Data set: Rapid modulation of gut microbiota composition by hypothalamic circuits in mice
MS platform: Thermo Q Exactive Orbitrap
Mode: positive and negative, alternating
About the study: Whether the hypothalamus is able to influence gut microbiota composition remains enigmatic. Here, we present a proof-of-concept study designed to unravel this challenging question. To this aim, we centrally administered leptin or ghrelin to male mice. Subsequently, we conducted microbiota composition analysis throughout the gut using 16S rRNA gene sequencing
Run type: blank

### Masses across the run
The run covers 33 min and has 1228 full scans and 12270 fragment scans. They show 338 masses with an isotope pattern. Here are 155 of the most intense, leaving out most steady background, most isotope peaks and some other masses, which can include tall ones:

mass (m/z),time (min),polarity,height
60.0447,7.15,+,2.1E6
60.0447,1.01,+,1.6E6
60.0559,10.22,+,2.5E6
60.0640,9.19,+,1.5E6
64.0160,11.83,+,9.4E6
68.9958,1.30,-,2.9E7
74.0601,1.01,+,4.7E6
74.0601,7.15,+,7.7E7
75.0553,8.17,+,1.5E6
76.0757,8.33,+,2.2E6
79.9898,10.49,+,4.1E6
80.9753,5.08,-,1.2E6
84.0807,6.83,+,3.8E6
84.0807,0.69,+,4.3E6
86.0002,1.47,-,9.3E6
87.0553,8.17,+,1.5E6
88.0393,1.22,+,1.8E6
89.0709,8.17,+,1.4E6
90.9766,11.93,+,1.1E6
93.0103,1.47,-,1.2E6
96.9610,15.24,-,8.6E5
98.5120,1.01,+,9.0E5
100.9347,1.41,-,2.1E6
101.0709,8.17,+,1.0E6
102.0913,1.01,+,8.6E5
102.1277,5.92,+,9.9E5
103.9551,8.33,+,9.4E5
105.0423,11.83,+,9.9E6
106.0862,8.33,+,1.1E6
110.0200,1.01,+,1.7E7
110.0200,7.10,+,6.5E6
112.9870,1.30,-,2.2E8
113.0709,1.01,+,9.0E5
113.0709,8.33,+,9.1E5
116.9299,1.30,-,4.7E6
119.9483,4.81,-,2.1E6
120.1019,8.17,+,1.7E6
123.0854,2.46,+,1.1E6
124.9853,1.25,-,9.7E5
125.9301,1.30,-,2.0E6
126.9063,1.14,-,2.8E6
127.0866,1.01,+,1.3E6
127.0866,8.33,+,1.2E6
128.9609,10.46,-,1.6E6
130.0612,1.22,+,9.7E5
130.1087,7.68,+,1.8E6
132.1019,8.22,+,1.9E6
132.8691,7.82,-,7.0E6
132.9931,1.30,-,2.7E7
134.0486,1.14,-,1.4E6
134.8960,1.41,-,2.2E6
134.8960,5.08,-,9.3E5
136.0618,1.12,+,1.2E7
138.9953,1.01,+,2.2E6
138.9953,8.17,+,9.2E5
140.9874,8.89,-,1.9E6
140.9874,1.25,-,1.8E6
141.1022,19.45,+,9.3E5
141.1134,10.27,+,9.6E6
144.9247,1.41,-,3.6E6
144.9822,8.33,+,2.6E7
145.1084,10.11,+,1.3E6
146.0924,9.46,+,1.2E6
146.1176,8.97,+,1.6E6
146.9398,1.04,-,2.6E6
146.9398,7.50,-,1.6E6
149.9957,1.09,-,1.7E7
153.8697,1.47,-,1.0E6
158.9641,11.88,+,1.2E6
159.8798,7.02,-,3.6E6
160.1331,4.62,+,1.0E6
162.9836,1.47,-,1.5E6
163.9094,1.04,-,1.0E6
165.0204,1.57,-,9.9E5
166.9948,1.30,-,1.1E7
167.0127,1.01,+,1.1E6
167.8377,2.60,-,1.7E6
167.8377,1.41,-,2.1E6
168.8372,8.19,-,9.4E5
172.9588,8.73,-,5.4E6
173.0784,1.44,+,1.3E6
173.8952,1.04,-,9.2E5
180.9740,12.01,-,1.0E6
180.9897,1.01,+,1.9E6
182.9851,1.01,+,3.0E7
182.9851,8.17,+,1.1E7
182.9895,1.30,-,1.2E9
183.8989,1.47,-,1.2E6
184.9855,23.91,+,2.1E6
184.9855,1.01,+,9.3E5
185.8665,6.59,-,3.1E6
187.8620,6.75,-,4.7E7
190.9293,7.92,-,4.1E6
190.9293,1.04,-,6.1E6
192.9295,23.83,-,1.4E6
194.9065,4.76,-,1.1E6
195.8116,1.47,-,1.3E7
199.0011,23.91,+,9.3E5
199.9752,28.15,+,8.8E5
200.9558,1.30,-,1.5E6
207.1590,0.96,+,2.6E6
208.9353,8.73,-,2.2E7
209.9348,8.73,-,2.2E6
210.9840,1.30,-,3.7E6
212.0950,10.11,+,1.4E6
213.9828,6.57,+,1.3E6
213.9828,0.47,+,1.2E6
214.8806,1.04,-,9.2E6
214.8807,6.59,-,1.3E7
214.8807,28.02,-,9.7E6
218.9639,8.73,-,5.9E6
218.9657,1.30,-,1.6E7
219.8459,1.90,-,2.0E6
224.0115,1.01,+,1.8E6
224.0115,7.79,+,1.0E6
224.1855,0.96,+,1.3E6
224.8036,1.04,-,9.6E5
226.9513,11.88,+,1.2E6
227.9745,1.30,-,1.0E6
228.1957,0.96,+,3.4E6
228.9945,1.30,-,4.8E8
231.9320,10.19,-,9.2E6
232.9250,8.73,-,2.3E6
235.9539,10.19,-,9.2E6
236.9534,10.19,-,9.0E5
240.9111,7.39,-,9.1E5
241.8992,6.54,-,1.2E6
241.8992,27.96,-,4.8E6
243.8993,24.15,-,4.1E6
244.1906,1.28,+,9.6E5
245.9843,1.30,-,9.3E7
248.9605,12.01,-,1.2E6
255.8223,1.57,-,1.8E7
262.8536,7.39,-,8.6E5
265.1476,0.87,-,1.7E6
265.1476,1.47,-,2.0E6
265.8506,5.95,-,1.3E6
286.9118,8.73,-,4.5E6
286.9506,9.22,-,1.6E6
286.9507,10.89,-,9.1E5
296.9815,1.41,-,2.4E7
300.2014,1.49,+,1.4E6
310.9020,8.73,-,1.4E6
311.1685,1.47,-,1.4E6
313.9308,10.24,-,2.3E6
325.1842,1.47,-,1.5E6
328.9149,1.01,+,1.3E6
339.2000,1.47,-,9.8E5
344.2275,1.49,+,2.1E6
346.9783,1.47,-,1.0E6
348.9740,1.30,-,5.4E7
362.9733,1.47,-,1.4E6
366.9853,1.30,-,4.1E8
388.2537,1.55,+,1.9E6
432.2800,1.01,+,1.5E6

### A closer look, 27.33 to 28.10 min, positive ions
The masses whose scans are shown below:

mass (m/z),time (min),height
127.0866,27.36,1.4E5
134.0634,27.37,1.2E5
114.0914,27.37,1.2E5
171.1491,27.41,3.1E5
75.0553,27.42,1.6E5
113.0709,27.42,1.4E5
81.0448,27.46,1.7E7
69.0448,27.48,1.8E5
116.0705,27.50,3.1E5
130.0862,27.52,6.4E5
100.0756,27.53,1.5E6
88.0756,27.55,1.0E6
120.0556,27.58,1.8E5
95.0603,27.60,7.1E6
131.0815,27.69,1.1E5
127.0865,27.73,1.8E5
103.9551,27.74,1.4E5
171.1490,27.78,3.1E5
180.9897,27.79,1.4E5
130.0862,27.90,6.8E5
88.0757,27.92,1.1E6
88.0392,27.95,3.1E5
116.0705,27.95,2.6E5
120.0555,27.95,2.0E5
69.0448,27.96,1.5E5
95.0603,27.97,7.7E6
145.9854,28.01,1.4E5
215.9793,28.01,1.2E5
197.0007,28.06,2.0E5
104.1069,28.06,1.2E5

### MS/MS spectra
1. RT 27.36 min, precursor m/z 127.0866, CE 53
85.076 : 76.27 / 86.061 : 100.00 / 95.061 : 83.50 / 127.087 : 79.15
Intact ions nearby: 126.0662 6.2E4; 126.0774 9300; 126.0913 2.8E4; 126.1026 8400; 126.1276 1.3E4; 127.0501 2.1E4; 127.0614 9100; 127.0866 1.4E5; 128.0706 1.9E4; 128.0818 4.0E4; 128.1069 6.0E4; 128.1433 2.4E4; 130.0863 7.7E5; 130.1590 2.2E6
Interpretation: Composition C6H11N2O+; not identified further. (p = 0.99).
Peaks: 127.087 precursor; 95.061 C5H7N2+ loss of CH4O; 86.061 C4H8NO+ loss of C2H3N; 85.076 C4H9N2+ loss of C2H2O

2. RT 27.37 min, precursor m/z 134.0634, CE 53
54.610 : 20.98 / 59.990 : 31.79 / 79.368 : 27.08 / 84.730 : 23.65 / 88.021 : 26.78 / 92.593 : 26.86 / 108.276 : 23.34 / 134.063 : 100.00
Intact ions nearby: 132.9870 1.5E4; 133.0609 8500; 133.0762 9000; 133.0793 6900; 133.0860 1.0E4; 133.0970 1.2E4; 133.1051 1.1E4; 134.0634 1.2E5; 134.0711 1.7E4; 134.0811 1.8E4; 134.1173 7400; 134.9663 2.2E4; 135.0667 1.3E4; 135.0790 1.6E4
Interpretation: Likely formula C5H11NOS ([M+H]+, ion C5H12NOS+).

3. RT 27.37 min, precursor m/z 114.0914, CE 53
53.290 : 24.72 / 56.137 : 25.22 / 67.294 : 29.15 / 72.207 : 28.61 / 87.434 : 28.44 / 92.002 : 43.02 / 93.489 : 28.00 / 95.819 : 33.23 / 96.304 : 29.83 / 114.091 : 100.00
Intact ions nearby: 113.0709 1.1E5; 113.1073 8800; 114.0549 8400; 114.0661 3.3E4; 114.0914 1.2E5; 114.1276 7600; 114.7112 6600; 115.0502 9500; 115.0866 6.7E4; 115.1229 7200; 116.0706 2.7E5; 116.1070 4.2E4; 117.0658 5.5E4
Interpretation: Ion formula probably C6H12NO+. Another ion of the same compound would help confirm this. Much of the strong signal is not assigned to this ion.

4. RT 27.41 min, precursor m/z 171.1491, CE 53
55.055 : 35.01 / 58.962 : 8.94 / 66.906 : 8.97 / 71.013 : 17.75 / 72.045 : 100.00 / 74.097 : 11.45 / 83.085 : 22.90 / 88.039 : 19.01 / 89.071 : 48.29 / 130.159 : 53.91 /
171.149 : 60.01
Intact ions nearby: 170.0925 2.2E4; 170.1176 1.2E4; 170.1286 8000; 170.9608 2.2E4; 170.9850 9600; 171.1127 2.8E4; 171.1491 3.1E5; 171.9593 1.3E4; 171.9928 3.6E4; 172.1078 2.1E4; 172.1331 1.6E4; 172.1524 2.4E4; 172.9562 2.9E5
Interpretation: Likely formula C9H18N2O ([M+H]+, ion C9H19N2O+). (p = 0.91).
Peaks: 171.149 precursor; 89.071 C3H9N2O+ loss of C6H10; 83.085 C6H11+ loss of C3H8N2O; 74.097 C4H12N+ loss of C5H7NO; 72.045 C3H6NO+ loss of C6H13N; 55.055 C4H7+
Ranked candidates for C9H18N2O [M+H]+: 3-Cyclohexyl-1,1-dimethylurea, CN(C)C(=O)NC1CCCCC1: 44%; other: 56%

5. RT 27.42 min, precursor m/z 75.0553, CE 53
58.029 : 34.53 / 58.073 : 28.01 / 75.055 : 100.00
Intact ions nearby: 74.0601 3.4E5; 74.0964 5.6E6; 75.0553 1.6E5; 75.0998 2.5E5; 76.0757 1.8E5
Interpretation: Likely formula C2H6N2O ([M+H]+, ion C2H7N2O+). (p = 0.99) The spectrum may be mixed.
Peaks: 75.055 precursor; 58.029 C2H4NO+ loss of NH3
Ranked candidates for C2H6N2O [M+H]+: Glycinamide, NCC(N)=O: 14%; Methylurea, CNC(N)=O: 14%; Acethydrazide, CC(=O)NN: 12%; other: 60%

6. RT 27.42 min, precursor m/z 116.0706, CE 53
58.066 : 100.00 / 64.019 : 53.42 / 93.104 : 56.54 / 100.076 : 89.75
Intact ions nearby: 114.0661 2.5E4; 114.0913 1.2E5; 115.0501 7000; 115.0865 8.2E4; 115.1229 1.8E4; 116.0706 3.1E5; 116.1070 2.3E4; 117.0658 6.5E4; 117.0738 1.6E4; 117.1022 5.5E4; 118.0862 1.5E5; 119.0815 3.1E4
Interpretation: Composition C5H10NO2+; not identified further. (p = 0.99).
Peaks: 64.019 C4H2N+; 58.066 C3H8N+ loss of C2H2O2

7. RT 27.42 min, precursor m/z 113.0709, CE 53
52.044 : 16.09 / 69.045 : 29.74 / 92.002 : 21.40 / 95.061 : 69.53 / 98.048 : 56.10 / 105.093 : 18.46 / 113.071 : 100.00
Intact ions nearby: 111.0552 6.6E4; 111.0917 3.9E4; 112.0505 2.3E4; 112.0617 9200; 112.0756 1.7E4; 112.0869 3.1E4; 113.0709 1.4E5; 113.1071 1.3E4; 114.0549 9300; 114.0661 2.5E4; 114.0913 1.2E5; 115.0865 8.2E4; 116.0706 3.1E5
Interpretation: Composition C5H9N2O+; not identified further. (p = 0.99).
Peaks: 113.071 precursor; 95.061 C5H7N2+ loss of H2O; 69.045 C3H5N2+ loss of C2H4O

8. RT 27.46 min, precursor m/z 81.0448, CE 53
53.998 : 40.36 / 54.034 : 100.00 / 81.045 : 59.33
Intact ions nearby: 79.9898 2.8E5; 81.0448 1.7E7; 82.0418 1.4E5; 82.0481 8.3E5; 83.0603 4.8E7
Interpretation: Likely formula C4H4N2 ([M+H]+, ion C4H5N2+). (p = 0.90).
Peaks: 81.045 precursor; 54.034 C3H4N+ loss of HCN

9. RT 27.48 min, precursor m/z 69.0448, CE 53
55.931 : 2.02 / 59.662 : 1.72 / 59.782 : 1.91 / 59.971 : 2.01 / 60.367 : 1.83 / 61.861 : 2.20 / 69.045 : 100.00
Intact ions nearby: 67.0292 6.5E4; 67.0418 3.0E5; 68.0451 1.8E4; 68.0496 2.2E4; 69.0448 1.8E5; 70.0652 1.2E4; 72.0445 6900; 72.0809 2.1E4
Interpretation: Composition C3H5N2+; not identified further. Possibly formed in the source.

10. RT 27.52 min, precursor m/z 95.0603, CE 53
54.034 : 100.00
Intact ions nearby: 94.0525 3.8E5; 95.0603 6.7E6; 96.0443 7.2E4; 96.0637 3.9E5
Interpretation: Composition C5H7N2+; not identified further. (p = 1.00).
Peaks: 54.034 C3H4N+ loss of C2H3N

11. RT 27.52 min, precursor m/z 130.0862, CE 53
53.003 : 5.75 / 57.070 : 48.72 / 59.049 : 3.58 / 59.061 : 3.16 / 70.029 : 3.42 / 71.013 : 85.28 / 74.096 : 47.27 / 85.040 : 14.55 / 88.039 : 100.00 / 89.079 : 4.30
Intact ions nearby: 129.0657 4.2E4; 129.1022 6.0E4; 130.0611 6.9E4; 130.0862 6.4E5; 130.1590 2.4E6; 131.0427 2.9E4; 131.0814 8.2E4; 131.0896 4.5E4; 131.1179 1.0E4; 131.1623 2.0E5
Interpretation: Likely formula C6H11NO2 ([M+H]+, ion C6H12NO2+). (p = 0.93).
Peaks: 88.039 C3H6NO2+ loss of C3H6; 74.096 C4H12N+ loss of C2O2; 71.013 C3H3O2+ loss of C3H9N; 57.070 C4H9+ loss of C2H3NO2; 53.003 C3HO+
Ranked candidates for C6H11NO2 [M+H]+: CC(C)NC(=O)C=CO (in silico): 9%; 3-propoxyprop-2-enamide, CCCOC=CC(N)=O: 3%; 3-hydroxy-N-propylprop-2-enamide, CCCNC(=O)C=CO: 3%; other: 85%

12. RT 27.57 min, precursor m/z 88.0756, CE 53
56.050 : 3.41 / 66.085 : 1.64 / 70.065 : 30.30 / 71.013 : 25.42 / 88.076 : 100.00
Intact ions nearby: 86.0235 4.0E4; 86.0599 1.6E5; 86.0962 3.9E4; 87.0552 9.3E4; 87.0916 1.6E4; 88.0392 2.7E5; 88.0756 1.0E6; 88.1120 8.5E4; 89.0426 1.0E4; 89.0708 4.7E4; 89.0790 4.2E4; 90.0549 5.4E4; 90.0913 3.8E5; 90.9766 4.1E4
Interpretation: Likely formula C4H9NO ([M+H]+, ion C4H10NO+). (p = 0.96).
Peaks: 88.076 precursor; 70.065 C4H8N+ loss of H2O; 56.050 C3H6N+ loss of CH4O
Ranked candidates for C4H9NO [M+H]+: 2-(1-Aziridinyl)ethanol, OCCN1CC1: 29%; Morpholine, C1COCCN1: 9%; N-butan-2-ylidenehydroxylamine, CCC(C)=NO: 8%; butanal oxime, CCCC=NO: 8%; other: 46%

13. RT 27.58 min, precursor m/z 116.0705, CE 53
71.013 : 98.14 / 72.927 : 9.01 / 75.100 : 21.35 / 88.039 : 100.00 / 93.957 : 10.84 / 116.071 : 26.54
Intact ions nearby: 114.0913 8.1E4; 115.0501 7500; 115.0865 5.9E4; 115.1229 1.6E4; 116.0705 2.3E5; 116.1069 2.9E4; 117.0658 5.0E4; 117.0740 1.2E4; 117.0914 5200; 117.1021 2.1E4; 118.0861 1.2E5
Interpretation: Likely formula C5H9NO2 ([M+H]+, ion C5H10NO2+). (p = 0.90).
Peaks: 116.071 precursor; 88.039 C3H6NO2+ loss of C2H4; 71.013 C3H3O2+ loss of C2H7N
Ranked candidates for C5H9NO2 [M+H]+: 3-ethoxyprop-2-enamide, CCOC=CC(N)=O: 10%; other: 90%

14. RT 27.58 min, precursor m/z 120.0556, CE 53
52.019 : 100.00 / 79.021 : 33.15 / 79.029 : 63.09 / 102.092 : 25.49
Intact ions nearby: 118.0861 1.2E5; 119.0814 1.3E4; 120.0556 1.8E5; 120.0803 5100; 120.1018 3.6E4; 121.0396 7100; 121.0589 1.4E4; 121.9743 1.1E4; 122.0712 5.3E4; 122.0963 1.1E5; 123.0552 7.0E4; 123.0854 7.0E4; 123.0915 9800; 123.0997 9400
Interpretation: Composition C6H6N3+; not identified further. (p = 0.98).
Peaks: 79.029 C4H3N2+ loss of C2H3N; 52.019 C3H2N+ loss of C3H4N2

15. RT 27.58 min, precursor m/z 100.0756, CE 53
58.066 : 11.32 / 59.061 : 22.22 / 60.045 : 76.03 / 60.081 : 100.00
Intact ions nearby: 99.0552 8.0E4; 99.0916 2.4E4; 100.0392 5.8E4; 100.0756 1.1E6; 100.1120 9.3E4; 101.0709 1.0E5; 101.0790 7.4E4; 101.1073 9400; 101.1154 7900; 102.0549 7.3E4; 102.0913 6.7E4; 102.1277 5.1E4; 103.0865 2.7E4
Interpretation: Composition C5H10NO+; not identified further. (p = 1.00).
Peaks: 60.045 C2H6NO+ loss of C3H4; 58.066 C3H8N+ loss of C2H2O

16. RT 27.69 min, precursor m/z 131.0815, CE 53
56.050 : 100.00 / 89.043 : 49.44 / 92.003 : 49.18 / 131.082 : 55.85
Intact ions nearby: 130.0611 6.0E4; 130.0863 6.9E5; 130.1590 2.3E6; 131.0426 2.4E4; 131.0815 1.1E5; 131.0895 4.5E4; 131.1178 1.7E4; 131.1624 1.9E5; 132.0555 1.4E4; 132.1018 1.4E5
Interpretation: Likely formula C5H10N2O2 ([M+H]+, ion C5H11N2O2+). (p = 0.72) The spectrum may be mixed.
Peaks: 131.082 precursor; 56.050 C3H6N+ loss of C2H5NO2

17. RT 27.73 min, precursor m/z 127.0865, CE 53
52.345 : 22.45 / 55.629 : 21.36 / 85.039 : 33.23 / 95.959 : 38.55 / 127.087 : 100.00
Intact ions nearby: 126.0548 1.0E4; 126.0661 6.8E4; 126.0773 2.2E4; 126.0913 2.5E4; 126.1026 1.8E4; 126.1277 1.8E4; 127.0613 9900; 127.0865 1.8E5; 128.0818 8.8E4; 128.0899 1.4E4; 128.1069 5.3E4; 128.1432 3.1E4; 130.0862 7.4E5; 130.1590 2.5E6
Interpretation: Ion formula probably C6H11N2O+. Another ion of the same compound would help confirm this.

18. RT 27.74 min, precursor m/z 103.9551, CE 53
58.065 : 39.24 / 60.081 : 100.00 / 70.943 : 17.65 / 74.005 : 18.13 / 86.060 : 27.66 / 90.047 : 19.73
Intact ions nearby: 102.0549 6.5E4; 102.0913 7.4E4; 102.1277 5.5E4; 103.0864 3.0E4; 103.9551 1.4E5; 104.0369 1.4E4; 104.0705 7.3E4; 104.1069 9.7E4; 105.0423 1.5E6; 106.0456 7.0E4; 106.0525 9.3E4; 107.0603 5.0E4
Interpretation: Unassigned. The spectrum may be mixed.

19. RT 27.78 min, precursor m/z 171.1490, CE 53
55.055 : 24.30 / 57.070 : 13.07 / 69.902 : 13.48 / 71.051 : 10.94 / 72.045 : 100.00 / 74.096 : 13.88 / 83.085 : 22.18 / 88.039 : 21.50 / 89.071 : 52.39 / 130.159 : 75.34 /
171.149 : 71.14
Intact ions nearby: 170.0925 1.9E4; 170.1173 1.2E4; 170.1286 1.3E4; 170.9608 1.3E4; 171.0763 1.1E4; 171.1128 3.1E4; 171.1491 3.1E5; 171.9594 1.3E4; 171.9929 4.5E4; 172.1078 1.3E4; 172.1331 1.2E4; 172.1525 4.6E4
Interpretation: Likely formula C9H18N2O ([M+H]+, ion C9H19N2O+). (p = 0.92).
Peaks: 171.149 precursor; 89.071 C3H9N2O+ loss of C6H10; 83.085 C6H11+ loss of C3H8N2O; 74.096 C4H12N+ loss of C5H7NO; 72.045 C3H6NO+ loss of C6H13N; 57.070 C4H9+; 55.055 C4H7+
Ranked candidates for C9H18N2O [M+H]+: 3-Cyclohexyl-1,1-dimethylurea, CN(C)C(=O)NC1CCCCC1: 44%; other: 56%

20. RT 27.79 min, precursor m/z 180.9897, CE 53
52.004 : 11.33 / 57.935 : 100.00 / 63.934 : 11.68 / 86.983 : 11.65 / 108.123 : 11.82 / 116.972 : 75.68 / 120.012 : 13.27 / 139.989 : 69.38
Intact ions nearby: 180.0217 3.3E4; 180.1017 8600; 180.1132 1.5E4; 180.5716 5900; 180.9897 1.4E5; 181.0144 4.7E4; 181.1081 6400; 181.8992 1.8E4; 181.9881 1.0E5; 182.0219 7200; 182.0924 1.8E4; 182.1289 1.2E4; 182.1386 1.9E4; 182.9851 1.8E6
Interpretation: Likely inorganic or metal-containing ion. (p = 0.80)

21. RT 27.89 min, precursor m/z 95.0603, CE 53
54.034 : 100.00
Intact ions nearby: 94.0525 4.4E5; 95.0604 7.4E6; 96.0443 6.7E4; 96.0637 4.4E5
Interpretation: Composition C5H7N2+; not identified further. (p = 1.00).
Peaks: 54.034 C3H4N+ loss of C2H3N

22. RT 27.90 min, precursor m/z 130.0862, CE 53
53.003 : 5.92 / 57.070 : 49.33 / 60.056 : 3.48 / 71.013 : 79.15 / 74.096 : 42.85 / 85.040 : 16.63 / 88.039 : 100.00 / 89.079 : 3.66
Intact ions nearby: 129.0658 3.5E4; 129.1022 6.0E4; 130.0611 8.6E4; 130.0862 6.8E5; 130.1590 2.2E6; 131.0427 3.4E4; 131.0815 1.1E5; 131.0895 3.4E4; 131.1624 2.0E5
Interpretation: Likely formula C6H11NO2 ([M+H]+, ion C6H12NO2+). (p = 0.93).
Peaks: 88.039 C3H6NO2+ loss of C3H6; 74.096 C4H12N+ loss of C2O2; 71.013 C3H3O2+ loss of C3H9N; 57.070 C4H9+ loss of C2H3NO2; 53.003 C3HO+
Ranked candidates for C6H11NO2 [M+H]+: CC(C)NC(=O)C=CO (in silico): 9%; 3-propoxyprop-2-enamide, CCCOC=CC(N)=O: 3%; 3-hydroxy-N-propylprop-2-enamide, CCCNC(=O)C=CO: 3%; other: 85%

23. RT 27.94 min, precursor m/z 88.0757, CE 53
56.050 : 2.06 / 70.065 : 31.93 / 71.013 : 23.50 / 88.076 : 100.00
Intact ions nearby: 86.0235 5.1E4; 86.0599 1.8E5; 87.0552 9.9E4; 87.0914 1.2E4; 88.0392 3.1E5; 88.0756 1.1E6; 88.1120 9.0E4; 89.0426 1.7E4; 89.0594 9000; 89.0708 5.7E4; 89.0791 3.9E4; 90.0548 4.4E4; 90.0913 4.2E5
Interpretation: Likely formula C4H9NO ([M+H]+, ion C4H10NO+). (p = 0.96).
Peaks: 88.076 precursor; 70.065 C4H8N+ loss of H2O; 56.050 C3H6N+ loss of CH4O
Ranked candidates for C4H9NO [M+H]+: 2-(1-Aziridinyl)ethanol, OCCN1CC1: 29%; Morpholine, C1COCCN1: 9%; N-butan-2-ylidenehydroxylamine, CCC(C)=NO: 8%; butanal oxime, CCCC=NO: 8%; other: 46%

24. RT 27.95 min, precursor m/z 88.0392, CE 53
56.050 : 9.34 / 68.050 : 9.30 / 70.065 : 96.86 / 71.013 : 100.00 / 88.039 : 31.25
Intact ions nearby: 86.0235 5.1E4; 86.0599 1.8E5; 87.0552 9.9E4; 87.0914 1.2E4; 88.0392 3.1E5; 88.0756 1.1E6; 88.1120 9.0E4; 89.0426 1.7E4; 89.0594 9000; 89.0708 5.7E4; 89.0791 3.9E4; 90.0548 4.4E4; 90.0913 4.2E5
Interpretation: Composition C3H6NO2+; not identified further. (p = 0.99).
Peaks: 88.039 precursor; 71.013 C3H3O2+ loss of NH3

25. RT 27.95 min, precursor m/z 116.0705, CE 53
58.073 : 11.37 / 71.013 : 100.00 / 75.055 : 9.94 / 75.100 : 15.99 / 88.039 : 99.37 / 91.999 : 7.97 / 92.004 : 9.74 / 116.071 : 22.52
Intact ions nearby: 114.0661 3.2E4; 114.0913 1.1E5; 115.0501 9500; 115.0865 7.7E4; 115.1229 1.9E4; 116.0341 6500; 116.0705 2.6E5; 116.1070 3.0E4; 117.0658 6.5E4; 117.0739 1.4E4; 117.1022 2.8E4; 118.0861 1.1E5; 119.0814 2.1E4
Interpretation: Likely formula C5H9NO2 ([M+H]+, ion C5H10NO2+). (p = 0.90).
Peaks: 116.071 precursor; 88.039 C3H6NO2+ loss of C2H4; 71.013 C3H3O2+ loss of C2H7N
Ranked candidates for C5H9NO2 [M+H]+: 3-ethoxyprop-2-enamide, CCOC=CC(N)=O: 10%; other: 90%

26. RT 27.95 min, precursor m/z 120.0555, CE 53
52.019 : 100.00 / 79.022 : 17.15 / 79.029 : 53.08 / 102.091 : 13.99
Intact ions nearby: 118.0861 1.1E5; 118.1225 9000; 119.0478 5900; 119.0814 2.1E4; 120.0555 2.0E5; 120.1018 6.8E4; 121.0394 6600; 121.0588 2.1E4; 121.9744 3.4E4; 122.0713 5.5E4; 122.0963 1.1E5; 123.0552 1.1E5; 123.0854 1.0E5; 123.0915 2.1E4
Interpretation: Composition C6H6N3+; not identified further. (p = 0.98).
Peaks: 79.029 C4H3N2+ loss of C2H3N; 52.019 C3H2N+ loss of C3H4N2

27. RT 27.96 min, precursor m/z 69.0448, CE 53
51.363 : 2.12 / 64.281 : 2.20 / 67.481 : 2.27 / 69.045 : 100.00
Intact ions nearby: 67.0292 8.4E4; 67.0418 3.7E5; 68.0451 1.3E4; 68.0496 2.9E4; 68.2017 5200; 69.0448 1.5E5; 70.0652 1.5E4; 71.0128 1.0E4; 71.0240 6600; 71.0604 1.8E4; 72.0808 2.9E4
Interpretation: Composition C3H5N2+; not identified further. Possibly formed in the source.

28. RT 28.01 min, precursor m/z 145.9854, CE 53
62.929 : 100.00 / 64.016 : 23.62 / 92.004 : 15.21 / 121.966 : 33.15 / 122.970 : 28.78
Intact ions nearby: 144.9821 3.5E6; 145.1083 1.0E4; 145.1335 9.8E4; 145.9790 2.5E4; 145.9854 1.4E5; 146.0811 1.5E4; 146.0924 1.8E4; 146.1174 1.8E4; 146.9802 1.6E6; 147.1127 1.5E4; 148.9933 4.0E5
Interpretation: Likely inorganic or metal-containing ion. (p = 0.80)

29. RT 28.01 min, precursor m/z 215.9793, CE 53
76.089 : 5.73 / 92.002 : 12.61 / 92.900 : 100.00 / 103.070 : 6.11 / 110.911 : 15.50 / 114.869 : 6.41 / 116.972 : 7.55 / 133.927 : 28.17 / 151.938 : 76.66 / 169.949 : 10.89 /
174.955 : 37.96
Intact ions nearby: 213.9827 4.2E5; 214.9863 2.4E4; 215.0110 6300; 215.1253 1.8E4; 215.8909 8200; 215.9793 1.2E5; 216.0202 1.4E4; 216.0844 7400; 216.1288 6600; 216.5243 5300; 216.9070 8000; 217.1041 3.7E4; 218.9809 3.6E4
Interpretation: Likely inorganic or metal-containing ion. (p = 0.80)

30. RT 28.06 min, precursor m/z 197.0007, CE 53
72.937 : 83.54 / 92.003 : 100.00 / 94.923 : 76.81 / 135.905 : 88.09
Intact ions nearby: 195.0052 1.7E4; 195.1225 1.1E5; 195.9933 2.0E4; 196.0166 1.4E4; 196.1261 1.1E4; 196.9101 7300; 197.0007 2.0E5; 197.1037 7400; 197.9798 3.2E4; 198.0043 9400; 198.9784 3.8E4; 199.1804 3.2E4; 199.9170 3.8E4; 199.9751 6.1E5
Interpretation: Likely inorganic or metal-containing ion. (p = 0.65)

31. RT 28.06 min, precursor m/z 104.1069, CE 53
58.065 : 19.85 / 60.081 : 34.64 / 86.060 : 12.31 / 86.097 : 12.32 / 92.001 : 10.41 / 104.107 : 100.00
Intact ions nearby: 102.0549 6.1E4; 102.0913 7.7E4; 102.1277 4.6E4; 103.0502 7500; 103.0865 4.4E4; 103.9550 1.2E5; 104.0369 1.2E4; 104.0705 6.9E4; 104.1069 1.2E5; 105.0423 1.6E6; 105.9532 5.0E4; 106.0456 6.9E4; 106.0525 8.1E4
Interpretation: Composition C5H14NO+; not identified further. (p = 1.00). Class: Organonitrogen compounds.
Peaks: 104.107 precursor; 86.097 C5H12N+ loss of H2O; 60.081 C3H10N+ loss of C2H4O; 58.065 C3H8N+ loss of C2H6O

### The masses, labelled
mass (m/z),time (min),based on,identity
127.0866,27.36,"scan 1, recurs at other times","C6H11N2O+ (perhaps background, or a peak's tail)"
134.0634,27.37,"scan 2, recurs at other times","probably C5H11NOS [M+H]+ (perhaps background, or a peak's tail)"
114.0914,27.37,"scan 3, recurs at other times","tentatively C6H12NO+ (the spectrum may be mixed) (perhaps background, or a peak's tail)"
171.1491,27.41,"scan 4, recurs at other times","probably C9H18N2O [M+H]+ (perhaps background, or a peak's tail)"
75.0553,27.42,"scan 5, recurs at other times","probably C2H6N2O [M+H]+ (the spectrum may be mixed) (perhaps background, or a peak's tail)"
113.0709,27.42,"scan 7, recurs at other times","C5H9N2O+ (perhaps background, or a peak's tail)"
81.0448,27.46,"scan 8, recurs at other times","probably C4H4N2 [M+H]+ (perhaps background, or a peak's tail)"
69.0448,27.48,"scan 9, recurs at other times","probably C3H5N2+ (perhaps background, or a peak's tail)"
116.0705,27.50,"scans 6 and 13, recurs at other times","probably C5H9NO2 [M+H]+ (perhaps background, or a peak's tail)"
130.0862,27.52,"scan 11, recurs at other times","probably C6H11NO2 [M+H]+ (perhaps background, or a peak's tail)"
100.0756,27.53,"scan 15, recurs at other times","C5H10NO+ (perhaps background, or a peak's tail)"
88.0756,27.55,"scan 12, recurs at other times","probably C4H9NO [M+H]+ (perhaps background, or a peak's tail)"
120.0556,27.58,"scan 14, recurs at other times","C6H6N3+ (perhaps background, or a peak's tail)"
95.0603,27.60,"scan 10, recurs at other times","C5H7N2+ (perhaps background, or a peak's tail)"
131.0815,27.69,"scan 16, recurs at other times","probably C5H10N2O2 [M+H]+ (the spectrum may be mixed) (perhaps background, or a peak's tail)"
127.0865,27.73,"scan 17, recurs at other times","tentatively C6H11N2O+ (perhaps background, or a peak's tail)"
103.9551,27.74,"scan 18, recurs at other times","unlabelled (perhaps background, or a peak's tail)"
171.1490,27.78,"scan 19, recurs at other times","probably C9H18N2O [M+H]+ (perhaps background, or a peak's tail)"
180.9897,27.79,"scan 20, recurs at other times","probably an inorganic or metal-containing ion (perhaps background, or a peak's tail)"
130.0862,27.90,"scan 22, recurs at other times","probably C6H11NO2 [M+H]+ (perhaps background, or a peak's tail)"
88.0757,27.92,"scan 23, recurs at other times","probably C4H9NO [M+H]+ (perhaps background, or a peak's tail)"
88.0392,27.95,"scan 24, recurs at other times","C3H6NO2+ (perhaps background, or a peak's tail)"
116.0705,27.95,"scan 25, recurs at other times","probably C5H9NO2 [M+H]+ (perhaps background, or a peak's tail)"
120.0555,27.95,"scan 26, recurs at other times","C6H6N3+ (perhaps background, or a peak's tail)"
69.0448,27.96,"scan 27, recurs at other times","probably C3H5N2+ (perhaps background, or a peak's tail)"
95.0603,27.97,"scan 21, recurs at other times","C5H7N2+ (perhaps background, or a peak's tail)"
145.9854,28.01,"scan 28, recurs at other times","probably an inorganic or metal-containing ion (perhaps background, or a peak's tail)"
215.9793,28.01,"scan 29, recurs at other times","probably an inorganic or metal-containing ion (perhaps background, or a peak's tail)"
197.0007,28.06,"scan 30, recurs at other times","probably an inorganic or metal-containing ion (perhaps background, or a peak's tail)"
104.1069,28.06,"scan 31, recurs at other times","C5H14NO+ (perhaps background, or a peak's tail)"